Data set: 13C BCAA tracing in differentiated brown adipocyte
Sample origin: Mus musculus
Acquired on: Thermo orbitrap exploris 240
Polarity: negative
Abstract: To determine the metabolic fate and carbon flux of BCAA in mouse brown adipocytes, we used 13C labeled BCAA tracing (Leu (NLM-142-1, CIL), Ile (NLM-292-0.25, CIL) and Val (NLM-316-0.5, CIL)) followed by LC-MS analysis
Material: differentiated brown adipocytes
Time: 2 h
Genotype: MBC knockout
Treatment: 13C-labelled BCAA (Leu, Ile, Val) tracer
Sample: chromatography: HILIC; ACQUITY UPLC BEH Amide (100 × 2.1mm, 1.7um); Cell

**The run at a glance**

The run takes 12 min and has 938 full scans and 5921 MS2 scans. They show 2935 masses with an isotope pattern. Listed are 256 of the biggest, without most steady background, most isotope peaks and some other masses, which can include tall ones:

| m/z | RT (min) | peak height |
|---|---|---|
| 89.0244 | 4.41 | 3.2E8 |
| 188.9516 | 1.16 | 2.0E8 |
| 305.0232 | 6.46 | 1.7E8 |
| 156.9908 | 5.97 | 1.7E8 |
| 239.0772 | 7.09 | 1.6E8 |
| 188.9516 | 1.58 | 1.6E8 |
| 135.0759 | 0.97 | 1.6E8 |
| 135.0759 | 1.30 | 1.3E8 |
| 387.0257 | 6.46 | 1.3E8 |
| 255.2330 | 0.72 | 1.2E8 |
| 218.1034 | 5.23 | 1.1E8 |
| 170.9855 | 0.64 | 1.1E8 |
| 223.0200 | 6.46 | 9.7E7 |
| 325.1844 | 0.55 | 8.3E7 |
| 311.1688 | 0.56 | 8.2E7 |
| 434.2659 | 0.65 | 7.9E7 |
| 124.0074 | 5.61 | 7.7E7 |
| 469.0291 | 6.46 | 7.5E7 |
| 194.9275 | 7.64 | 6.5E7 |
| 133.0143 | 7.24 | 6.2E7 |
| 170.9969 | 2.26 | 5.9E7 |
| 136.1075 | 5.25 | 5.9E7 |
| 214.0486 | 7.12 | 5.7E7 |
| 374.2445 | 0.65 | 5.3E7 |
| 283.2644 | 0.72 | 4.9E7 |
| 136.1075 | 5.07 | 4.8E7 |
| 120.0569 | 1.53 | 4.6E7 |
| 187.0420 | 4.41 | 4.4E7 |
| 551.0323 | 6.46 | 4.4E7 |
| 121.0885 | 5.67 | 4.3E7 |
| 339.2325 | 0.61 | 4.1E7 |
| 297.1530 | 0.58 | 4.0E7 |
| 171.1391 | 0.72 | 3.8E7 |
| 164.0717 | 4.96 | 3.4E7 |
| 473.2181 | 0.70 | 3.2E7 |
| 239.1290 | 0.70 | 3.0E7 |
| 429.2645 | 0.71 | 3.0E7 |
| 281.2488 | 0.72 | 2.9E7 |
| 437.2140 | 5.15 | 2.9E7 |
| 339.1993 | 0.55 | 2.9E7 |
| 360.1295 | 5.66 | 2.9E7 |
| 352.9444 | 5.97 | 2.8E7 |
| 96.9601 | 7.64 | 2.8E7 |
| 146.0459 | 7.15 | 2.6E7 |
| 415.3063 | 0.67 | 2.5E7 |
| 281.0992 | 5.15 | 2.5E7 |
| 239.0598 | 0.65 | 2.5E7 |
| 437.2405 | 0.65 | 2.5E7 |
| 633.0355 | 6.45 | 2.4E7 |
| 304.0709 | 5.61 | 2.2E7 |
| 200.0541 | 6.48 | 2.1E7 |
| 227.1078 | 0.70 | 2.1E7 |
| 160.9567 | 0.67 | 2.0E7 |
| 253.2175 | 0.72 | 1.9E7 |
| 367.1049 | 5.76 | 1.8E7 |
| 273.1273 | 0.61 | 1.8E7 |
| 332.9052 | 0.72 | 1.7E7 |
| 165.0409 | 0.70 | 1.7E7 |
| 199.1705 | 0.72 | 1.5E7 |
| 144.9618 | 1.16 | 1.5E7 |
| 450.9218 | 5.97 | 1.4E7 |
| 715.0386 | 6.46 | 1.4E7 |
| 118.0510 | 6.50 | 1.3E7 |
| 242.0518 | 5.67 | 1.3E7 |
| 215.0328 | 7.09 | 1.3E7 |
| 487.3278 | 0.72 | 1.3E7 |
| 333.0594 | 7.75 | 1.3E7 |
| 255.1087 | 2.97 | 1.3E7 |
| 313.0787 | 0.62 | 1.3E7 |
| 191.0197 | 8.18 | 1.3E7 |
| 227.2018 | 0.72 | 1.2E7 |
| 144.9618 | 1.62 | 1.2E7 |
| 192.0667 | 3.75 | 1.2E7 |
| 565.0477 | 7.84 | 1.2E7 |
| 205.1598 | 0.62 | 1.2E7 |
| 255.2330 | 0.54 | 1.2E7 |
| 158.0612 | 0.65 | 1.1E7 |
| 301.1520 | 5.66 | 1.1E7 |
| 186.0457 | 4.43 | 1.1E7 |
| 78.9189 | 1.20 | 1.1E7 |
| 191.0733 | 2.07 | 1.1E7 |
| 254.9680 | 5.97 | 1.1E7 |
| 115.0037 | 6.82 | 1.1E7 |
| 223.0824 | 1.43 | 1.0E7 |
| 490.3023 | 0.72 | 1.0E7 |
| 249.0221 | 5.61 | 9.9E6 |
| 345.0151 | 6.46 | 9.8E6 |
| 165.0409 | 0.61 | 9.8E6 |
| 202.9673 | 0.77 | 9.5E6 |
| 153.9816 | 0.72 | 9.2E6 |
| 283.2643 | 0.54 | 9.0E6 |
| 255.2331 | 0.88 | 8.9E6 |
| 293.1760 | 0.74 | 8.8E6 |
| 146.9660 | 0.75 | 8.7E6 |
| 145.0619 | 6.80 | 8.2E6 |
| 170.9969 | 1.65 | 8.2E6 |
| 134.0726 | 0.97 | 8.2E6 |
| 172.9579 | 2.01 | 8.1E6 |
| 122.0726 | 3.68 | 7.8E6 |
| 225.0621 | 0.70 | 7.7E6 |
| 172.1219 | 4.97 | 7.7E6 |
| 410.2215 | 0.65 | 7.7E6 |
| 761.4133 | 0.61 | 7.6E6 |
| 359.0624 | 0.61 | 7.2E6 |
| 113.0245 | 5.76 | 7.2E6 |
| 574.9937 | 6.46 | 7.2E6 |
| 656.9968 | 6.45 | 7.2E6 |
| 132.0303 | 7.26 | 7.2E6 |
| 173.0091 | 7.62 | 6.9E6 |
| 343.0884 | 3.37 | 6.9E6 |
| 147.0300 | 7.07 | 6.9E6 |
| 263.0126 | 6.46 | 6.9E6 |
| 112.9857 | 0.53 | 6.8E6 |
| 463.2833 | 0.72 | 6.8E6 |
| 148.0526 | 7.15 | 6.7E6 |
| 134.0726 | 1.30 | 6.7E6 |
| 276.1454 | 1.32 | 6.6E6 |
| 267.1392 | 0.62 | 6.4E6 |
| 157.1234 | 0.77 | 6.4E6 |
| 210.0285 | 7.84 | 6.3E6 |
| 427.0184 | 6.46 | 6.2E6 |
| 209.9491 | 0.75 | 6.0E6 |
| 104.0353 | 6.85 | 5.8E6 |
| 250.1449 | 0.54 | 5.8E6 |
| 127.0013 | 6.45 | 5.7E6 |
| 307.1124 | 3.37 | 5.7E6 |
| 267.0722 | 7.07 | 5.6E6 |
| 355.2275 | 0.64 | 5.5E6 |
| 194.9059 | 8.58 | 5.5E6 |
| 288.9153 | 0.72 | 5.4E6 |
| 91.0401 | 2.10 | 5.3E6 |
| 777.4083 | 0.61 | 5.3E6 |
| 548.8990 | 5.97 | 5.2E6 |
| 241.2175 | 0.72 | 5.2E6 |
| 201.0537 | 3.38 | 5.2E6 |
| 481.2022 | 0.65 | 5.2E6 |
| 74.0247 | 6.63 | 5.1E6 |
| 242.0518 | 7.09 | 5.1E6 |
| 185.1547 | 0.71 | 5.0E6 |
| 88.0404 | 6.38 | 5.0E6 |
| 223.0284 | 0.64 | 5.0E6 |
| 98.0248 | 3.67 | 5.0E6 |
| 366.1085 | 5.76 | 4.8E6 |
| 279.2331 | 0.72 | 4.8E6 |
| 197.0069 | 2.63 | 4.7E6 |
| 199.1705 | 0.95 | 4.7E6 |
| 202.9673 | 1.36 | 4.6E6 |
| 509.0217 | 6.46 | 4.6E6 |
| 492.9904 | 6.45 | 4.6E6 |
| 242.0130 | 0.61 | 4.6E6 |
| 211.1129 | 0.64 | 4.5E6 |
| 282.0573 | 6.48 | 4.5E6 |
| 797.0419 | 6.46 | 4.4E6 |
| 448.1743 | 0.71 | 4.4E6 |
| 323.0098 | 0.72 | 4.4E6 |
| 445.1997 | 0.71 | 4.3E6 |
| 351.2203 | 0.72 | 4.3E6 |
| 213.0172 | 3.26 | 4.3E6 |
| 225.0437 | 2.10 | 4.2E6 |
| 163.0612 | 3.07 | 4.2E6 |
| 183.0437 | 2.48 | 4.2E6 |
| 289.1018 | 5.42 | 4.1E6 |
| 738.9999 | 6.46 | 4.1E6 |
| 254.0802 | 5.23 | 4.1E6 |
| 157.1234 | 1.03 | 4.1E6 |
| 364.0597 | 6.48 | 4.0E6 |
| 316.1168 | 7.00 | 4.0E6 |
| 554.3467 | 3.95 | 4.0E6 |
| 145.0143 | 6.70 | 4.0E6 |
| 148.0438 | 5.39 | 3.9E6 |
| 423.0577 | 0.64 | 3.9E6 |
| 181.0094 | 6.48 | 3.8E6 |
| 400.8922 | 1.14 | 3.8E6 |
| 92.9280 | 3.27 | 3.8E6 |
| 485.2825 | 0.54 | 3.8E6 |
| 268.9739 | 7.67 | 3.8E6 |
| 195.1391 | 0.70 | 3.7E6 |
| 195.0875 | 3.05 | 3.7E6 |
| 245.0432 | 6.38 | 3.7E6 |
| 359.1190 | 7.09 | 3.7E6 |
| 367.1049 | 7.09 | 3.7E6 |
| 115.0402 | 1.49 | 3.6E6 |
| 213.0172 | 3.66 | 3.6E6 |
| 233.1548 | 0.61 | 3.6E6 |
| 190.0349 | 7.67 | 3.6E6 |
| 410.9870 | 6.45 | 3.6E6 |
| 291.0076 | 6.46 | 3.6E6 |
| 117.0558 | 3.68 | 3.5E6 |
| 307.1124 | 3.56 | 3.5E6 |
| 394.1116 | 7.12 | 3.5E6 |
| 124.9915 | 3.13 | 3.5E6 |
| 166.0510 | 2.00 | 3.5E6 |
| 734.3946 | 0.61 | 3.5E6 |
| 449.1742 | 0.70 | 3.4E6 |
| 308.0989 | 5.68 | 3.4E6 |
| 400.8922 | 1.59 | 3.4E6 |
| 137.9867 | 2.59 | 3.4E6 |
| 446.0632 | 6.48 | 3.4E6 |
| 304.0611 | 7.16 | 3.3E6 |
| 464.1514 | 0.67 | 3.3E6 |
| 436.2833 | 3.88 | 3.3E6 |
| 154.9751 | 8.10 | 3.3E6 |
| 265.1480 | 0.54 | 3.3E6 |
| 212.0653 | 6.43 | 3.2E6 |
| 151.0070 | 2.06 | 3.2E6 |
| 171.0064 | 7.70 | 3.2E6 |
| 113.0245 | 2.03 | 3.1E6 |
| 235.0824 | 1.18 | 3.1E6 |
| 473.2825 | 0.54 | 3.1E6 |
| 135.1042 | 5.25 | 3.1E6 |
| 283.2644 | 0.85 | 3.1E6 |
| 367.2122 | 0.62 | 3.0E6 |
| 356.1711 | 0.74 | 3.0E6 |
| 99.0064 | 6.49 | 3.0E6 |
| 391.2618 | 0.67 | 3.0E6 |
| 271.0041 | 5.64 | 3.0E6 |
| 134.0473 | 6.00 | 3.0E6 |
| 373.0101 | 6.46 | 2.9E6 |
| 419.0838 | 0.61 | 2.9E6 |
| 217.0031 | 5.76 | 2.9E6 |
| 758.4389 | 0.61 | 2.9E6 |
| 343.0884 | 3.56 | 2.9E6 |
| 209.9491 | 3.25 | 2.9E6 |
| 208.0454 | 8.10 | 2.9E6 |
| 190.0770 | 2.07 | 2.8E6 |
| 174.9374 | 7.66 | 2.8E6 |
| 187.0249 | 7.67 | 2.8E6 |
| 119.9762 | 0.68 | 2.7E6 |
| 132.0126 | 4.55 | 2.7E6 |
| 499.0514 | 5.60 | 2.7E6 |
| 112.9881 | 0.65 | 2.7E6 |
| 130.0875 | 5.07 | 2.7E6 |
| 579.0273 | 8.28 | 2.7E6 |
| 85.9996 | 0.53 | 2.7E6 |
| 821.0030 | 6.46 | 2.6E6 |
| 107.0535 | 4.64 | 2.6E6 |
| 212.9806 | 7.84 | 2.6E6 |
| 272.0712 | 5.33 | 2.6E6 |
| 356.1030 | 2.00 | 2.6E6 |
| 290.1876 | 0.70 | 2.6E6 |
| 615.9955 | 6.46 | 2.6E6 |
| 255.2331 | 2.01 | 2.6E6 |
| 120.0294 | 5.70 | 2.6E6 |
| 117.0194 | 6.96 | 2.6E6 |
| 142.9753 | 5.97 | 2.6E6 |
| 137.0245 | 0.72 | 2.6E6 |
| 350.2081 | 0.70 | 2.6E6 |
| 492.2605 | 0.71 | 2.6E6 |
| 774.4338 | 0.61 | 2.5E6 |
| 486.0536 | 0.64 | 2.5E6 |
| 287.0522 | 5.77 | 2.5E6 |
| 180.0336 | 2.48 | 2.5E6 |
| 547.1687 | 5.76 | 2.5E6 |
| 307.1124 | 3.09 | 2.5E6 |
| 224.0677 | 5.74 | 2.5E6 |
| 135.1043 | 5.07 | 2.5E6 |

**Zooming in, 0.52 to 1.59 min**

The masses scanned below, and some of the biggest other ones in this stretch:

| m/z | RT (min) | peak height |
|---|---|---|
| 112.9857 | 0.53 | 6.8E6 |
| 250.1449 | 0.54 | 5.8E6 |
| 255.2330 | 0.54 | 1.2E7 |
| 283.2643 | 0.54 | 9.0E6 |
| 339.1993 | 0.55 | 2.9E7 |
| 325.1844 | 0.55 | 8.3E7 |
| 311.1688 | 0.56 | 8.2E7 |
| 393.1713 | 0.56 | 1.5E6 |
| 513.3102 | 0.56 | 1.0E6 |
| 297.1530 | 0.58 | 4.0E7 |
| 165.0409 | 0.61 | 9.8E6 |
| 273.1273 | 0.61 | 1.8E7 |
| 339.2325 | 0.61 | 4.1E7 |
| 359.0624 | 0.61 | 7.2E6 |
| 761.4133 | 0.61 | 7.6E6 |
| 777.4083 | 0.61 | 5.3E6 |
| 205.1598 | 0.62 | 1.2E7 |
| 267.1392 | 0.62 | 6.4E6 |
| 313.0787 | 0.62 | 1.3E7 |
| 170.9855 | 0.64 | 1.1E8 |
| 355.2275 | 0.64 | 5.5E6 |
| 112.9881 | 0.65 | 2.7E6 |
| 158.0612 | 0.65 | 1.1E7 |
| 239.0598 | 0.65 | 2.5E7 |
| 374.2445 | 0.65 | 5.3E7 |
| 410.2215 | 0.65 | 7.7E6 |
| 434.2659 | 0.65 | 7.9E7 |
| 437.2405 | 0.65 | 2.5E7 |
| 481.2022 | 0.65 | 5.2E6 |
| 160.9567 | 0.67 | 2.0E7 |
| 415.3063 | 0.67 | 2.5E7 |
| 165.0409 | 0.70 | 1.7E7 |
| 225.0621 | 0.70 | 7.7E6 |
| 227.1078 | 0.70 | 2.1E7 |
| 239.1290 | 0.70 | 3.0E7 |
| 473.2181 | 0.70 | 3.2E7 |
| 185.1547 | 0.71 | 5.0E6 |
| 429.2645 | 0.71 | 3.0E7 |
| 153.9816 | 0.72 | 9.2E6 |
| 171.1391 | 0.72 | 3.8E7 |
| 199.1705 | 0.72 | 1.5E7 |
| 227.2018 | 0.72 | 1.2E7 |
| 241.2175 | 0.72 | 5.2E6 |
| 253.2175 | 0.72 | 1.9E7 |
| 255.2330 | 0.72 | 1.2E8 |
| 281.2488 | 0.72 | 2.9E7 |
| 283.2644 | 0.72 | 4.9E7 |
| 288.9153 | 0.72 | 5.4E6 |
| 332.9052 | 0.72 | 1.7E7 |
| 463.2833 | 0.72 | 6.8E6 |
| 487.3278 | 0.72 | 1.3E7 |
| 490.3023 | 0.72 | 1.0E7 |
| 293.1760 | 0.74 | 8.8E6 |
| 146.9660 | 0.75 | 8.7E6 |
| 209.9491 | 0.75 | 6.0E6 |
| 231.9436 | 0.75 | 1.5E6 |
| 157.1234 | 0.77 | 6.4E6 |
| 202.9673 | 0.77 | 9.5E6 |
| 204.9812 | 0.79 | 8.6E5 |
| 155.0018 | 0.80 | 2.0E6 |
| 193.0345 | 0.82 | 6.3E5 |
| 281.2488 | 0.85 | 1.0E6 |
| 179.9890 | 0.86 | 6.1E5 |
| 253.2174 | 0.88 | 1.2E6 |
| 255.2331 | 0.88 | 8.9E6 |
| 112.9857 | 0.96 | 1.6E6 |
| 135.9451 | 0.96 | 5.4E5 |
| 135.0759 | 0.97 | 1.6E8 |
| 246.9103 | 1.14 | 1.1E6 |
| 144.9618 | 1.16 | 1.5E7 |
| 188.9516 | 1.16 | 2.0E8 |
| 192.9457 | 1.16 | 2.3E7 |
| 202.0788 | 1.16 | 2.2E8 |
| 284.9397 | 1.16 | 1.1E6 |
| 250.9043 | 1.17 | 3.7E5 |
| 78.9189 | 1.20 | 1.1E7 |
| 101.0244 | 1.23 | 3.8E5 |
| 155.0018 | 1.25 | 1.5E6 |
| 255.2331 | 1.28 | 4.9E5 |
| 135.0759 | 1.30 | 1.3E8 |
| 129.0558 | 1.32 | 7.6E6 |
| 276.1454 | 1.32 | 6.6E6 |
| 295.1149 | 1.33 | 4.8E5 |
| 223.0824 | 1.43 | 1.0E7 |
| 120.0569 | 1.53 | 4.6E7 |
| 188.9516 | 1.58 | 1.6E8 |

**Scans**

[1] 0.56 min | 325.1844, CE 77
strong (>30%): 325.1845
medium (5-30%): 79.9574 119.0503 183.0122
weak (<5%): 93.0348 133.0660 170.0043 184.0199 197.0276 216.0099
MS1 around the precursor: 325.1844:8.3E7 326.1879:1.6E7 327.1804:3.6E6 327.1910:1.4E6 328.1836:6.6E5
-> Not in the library, but it fragments like C11-LAS (CCCCCCC(CCCC)c1ccc(S(=O)(=O)O)cc1) offset by +14.0157 = +CH2. Formula C18H30O3S, [M-H]-. Reads as one more CH2 (methylated form or homolog).
Assigned peaks:
- 93.0348 C6H5O-
- 119.0503 C8H7O-
- 133.0660 C9H9O-
- 183.0122 C8H7O3S-
- 197.0276 C9H9O3S-
- 325.1845 C18H29O3S- precursor

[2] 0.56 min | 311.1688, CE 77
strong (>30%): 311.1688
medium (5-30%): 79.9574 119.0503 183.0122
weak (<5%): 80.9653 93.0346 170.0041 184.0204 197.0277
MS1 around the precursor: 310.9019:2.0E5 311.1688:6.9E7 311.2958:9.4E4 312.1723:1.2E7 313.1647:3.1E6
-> Ion formula C17H27O3S-; adduct and structure open. Likely class: Benzene and substituted derivatives.
Assigned peaks:
- 93.0346 C6H5O-
- 119.0503 C8H7O-
- 183.0122 C8H7O3S-
- 197.0277 C9H9O3S-
- 311.1688 C17H27O3S- precursor

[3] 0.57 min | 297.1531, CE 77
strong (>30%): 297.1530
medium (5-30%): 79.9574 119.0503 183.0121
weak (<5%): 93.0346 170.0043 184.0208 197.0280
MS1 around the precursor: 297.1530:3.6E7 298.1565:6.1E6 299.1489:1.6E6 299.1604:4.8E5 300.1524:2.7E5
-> Ion formula C16H25O3S-; adduct and structure open. Likely class: Benzene and substituted derivatives.
Assigned peaks:
- 93.0346 C6H5O-
- 119.0503 C8H7O-
- 183.0121 C8H7O3S-
- 297.1530 C16H25O3S- precursor

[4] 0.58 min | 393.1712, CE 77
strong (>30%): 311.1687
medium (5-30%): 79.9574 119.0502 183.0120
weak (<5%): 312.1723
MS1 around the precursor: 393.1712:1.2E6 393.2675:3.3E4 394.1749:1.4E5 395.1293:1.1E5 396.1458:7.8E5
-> Elutes with scan 1, and the two masses fit one molecule, C18H30O3S, as [M-H]- there and [M-H+HCOONa]- here. The ion is then C19H30NaO5S-.
Assigned peaks:
- 119.0502 C8H7O-
- 183.0120 C8H7O3S-
- 311.1687 C17H27O3S-

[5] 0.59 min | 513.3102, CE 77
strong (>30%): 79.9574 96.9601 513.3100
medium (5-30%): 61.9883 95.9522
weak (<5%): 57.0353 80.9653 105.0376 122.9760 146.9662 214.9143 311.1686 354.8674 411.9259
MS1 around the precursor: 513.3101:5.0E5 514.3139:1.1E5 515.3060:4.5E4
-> Ion formula C24H49O9S-; adduct and structure open. Likely class: Organic sulfuric acids and derivatives.
Assigned peaks:
- 57.0353 C3H5O-
- 96.9601 HO4S-
- 122.9760 C2H3O4S-
- 513.3100 C24H49O9S- precursor

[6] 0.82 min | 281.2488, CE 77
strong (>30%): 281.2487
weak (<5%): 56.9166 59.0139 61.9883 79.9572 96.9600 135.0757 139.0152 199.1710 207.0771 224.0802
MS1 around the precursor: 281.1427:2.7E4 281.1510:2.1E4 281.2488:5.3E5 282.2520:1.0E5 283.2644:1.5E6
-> Ion formula C18H33O2-; adduct and structure open.

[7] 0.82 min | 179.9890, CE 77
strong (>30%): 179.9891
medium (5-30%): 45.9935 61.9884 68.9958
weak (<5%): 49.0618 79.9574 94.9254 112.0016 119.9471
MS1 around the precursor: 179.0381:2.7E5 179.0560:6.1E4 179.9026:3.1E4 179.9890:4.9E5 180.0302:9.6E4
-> Ion formula probably C3F6NO-. A better scan would help confirm this.
Assigned peaks:
- 68.9958 CF3-
- 179.9891 C3F6NO- precursor

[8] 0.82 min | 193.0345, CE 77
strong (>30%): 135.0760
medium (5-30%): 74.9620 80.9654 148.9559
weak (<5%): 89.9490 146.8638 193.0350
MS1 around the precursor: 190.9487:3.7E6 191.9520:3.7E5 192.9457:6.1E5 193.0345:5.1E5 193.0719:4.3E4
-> Likely inorganic or metal-containing ion. A better scan would help confirm this. The spectrum may be mixed.

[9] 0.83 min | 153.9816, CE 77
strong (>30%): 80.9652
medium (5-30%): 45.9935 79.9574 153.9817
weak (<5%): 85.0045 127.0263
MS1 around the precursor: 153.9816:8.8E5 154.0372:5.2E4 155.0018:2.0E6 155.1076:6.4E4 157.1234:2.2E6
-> Likely 2-nitroethanesulfonic acid, O=[N+]([O-])CCS(=O)(=O)O (C2H5NO5S, [M-H]-).
Chance of each structure for C2H5NO5S [M-H]-:
- 2-nitroethanesulfonic acid, O=[N+]([O-])CCS(=O)(=O)O: 0.80
- not listed: 0.20
Assigned peaks:
- 80.9652 HO3S-
- 153.9817 C2H4NO5S- precursor

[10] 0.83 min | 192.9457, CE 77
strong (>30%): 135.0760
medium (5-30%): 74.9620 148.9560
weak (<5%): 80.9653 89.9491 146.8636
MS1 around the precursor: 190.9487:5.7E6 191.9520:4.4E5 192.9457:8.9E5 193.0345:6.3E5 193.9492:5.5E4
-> Likely inorganic or metal-containing ion.

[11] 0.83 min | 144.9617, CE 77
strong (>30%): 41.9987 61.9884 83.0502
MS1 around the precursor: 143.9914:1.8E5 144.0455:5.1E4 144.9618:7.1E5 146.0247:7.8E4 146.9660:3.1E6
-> Ion formula C6H3Cl2-; adduct and structure open. Possibly formed in the source.

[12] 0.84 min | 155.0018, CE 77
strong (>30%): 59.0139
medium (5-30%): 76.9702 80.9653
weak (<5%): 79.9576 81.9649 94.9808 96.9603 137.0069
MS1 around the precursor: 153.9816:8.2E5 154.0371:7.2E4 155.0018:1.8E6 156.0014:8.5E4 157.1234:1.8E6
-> Ion formula probably C3H7O5S-. The call may need more than this one scan.
Assigned peaks:
- 59.0139 C2H3O2-
- 76.9702 CHO2S-
- 80.9653 HO3S-

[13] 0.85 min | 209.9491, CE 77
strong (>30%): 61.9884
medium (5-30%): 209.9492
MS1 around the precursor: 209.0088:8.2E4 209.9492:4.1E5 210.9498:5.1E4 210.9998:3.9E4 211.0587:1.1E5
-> Likely inorganic or metal-containing ion. A better scan would help confirm this.

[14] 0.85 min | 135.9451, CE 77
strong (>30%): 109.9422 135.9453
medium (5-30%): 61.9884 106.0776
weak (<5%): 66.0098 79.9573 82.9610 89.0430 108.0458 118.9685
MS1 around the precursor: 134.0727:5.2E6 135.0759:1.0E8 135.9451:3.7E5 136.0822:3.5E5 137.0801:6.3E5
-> Likely inorganic or metal-containing ion. The spectrum may be mixed.

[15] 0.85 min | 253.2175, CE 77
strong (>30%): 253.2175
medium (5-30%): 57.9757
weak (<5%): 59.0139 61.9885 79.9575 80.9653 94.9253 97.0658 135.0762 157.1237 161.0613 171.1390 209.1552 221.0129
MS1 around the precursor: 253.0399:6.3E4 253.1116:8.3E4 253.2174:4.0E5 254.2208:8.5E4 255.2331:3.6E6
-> Ion formula C16H29O2-; adduct and structure open.

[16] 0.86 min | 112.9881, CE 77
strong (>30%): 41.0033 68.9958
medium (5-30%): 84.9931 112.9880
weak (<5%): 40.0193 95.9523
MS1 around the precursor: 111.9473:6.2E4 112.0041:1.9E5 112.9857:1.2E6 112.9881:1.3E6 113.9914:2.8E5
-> Fragments with one fitting formula: 41.0033 C2HO-. The spectrum may be mixed.

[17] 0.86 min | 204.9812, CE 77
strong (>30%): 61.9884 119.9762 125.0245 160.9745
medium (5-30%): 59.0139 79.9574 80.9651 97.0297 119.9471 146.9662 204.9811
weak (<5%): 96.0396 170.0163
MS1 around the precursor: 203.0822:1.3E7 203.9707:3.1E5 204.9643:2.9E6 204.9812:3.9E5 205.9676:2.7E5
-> Ion formula C6H5O6S-; adduct and structure open. The spectrum may be mixed.

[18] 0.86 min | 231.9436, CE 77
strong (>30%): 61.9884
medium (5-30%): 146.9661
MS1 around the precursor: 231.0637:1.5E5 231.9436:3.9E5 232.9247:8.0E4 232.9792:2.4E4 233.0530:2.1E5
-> Likely inorganic or metal-containing ion.

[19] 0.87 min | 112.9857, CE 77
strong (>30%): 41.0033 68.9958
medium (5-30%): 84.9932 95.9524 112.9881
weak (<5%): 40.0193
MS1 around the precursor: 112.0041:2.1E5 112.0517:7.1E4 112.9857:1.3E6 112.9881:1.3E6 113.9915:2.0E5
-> Losses from the precursor: CO2 to 68.9958. Fragments with one fitting formula: 41.0033 C2HO-. The spectrum may be mixed.

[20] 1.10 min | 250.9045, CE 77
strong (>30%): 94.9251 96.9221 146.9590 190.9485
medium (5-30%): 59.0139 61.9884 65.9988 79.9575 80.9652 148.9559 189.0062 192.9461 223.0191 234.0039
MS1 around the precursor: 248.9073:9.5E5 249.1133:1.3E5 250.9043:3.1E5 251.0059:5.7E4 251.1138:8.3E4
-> Likely inorganic or metal-containing ion.

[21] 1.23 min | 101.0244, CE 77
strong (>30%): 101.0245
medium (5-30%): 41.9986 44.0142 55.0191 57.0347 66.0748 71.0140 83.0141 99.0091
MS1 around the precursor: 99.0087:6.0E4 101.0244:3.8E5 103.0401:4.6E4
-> Ion formula C4H5O3-; adduct and structure open.
Assigned peaks:
- 55.0191 C3H3O-
- 57.0347 C3H5O-
- 71.0140 C3H3O2-
- 83.0141 C4H3O2-
- 101.0245 C4H5O3- precursor

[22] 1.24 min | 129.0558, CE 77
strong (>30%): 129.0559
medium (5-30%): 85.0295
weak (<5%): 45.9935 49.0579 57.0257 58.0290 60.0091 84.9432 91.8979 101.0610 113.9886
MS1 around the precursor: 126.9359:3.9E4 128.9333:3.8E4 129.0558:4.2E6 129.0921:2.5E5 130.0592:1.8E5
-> Ion formula C6H9O3-; adduct and structure open. A better scan would help confirm this.

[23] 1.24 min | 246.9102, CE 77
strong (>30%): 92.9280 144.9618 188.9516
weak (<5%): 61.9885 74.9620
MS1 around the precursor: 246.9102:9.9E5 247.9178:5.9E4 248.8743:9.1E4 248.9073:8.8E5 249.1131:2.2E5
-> Likely inorganic or metal-containing ion.

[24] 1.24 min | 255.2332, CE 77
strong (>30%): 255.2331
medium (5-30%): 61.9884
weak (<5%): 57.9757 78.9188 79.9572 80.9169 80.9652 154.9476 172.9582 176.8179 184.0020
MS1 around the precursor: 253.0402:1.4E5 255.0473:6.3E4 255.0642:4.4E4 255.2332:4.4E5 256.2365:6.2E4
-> Ion formula C16H31O2-; adduct and structure open.

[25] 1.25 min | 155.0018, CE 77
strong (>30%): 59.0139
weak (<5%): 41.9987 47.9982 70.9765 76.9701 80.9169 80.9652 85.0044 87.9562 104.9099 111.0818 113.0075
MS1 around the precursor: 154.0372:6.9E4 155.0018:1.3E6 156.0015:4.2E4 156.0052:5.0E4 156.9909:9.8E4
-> Ion formula probably C3H7O5S-. A better scan would help confirm this.
Assigned peaks:
- 59.0139 C2H3O2-
- 76.9701 CHO2S-

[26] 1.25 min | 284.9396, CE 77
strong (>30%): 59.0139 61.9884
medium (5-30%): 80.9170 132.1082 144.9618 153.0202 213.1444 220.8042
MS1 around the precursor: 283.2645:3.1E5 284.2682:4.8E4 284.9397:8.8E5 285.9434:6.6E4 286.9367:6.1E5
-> Likely inorganic or metal-containing ion. A better scan would help confirm this.

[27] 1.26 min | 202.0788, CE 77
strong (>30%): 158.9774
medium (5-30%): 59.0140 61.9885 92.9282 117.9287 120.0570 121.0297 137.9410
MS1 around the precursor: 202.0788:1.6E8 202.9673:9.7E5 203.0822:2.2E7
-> No annotation.

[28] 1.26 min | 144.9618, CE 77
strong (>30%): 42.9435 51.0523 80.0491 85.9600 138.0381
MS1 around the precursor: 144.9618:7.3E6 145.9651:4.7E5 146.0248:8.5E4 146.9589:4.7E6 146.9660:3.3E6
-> Ion formula probably C6H3Cl2-. Possibly formed in the source. Some main peaks are unassigned, so the spectrum may be mixed.

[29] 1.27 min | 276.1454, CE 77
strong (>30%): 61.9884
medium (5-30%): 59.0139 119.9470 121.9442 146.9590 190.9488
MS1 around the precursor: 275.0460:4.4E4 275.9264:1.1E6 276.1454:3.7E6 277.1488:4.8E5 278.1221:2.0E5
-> Fragments with one fitting formula: 59.0139 C2H3O2-. Tentative formulas, best first: C12H22NO6- 0.81.

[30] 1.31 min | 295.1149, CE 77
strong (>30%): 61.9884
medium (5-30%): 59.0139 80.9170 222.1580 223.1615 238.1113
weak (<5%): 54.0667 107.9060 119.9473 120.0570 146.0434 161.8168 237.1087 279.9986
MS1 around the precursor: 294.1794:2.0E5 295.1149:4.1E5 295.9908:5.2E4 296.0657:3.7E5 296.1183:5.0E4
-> Fragments with one fitting formula: 59.0139 C2H3O2-. Tentative formulas, best first: C10H19N2O8- 0.39.

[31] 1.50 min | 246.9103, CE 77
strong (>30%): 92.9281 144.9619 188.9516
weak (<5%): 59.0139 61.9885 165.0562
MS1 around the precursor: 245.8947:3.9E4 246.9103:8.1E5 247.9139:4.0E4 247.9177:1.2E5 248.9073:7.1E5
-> Likely inorganic or metal-containing ion.

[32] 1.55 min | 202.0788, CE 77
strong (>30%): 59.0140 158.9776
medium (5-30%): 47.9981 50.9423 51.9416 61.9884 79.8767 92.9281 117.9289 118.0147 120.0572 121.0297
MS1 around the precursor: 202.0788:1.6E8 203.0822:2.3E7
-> No confident match or formula.

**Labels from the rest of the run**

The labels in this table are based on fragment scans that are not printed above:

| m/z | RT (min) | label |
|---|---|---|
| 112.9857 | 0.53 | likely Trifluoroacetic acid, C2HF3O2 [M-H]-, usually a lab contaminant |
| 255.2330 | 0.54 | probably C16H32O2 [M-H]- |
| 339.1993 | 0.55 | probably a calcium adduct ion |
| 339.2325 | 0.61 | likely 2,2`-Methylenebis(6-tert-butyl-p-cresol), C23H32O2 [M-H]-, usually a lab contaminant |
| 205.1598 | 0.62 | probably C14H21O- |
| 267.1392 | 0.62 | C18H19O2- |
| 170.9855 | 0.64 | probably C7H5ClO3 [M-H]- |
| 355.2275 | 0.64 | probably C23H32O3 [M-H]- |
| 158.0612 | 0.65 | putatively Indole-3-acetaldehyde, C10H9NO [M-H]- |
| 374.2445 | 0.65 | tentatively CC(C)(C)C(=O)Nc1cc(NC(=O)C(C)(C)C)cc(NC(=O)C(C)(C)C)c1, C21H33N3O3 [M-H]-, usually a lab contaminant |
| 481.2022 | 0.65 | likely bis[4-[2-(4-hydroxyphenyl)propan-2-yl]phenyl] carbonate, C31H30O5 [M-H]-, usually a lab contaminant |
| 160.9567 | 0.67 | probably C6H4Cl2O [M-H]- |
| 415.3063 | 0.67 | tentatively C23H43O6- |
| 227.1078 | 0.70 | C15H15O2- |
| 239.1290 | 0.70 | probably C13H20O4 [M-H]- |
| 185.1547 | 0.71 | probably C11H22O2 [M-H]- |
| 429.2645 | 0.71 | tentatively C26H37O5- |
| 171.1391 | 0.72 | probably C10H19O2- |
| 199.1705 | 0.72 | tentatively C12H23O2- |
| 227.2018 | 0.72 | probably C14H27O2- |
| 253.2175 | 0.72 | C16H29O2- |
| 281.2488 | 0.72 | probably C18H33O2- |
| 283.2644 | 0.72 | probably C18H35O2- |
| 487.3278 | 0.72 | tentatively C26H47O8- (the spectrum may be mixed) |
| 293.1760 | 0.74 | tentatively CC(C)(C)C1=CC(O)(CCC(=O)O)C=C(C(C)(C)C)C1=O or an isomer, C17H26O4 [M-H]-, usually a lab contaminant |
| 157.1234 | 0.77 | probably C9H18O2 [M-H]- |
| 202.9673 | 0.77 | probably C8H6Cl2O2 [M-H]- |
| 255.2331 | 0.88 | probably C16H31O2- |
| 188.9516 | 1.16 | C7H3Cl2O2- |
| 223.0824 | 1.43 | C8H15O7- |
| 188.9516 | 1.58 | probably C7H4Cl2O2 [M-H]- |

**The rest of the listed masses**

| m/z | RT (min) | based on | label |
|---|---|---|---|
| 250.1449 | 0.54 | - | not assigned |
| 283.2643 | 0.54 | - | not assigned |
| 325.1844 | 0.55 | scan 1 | probably C18H30O3S [M-H]- |
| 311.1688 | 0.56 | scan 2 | C17H27O3S- |
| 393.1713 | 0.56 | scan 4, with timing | probably [M-H+HCOONa]- of the molecule that gives 325.1844 (C18H30O3S) |
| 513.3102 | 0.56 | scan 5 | C24H49O9S- |
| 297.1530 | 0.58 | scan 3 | C16H25O3S- |
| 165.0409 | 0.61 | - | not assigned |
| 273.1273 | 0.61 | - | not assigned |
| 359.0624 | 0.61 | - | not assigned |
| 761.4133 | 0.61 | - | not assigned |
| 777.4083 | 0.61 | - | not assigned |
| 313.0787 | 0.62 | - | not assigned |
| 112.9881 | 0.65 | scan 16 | not assigned |
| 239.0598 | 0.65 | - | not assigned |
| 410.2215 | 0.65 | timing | probably [M+Cl]- of the molecule that gives 374.2445 (C21H33N3O3), usually a lab contaminant |
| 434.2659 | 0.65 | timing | probably [M+CH3COO]- of the molecule that gives 374.2445 (C21H33N3O3), usually a lab contaminant |
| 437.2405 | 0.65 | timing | probably [M+NO3]- of the molecule that gives 374.2445 (C21H33N3O3), usually a lab contaminant |
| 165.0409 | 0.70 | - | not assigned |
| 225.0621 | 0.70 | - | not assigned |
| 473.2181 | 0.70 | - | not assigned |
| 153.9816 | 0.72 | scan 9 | likely 2-nitroethanesulfonic acid, C2H5NO5S [M-H]- |
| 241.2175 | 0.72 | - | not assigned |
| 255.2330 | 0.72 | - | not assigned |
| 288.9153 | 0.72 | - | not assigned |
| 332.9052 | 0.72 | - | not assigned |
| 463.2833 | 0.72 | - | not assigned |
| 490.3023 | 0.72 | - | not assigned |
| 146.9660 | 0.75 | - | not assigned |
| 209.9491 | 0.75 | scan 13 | probably an inorganic or metal-containing ion |
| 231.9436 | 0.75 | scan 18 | probably an inorganic or metal-containing ion |
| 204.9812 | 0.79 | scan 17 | probably C6H5O6S- (the spectrum may be mixed) |
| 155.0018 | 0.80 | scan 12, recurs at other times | tentatively C3H7O5S- (perhaps background, or a peak's tail) |
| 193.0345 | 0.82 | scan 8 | probably an inorganic or metal-containing ion |
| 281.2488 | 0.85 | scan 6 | probably C18H33O2- |
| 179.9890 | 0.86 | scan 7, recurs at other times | tentatively C3F6NO- (perhaps background, or a peak's tail) |
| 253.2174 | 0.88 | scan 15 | probably C16H29O2- |
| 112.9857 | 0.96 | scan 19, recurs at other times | not assigned (perhaps background, or a peak's tail) |
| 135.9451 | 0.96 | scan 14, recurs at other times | probably an inorganic or metal-containing ion (perhaps background, or a peak's tail) |
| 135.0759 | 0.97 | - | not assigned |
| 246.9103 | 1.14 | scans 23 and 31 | probably an inorganic or metal-containing ion |
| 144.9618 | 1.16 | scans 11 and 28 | probably C6H3Cl2- |
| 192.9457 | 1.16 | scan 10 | probably an inorganic or metal-containing ion |
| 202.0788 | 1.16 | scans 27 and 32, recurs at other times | not assigned (perhaps background, or a peak's tail) |
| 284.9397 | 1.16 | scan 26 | probably an inorganic or metal-containing ion |
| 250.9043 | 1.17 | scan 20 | probably an inorganic or metal-containing ion |
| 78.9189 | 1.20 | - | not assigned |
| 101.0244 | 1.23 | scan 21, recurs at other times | C4H5O3- (perhaps background, or a peak's tail) |
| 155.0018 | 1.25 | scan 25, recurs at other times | tentatively C3H7O5S- (perhaps background, or a peak's tail) |
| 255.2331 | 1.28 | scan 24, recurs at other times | probably C16H31O2- (perhaps background, or a peak's tail) |
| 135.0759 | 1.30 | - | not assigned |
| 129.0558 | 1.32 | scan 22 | probably C6H9O3- |
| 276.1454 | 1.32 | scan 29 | not assigned |
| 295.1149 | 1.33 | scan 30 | not assigned |
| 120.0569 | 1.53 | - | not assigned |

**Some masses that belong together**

- At 0.55 min, 2 masses probably come from one molecule, C18H30O3S: 325.1844 [M-H]- and 393.1713 [M-H+HCOONa]-.
- At 0.65 min, 4 masses probably come from one molecule, tentatively CC(C)(C)C(=O)Nc1cc(NC(=O)C(C)(C)C)cc(NC(=O)C(C)(C)C)c1 (C21H33N3O3), usually a lab contaminant: 374.2445 [M-H]-, 434.2659 [M+CH3COO]-, 410.2215 [M+Cl]- and 437.2405 [M+NO3]-.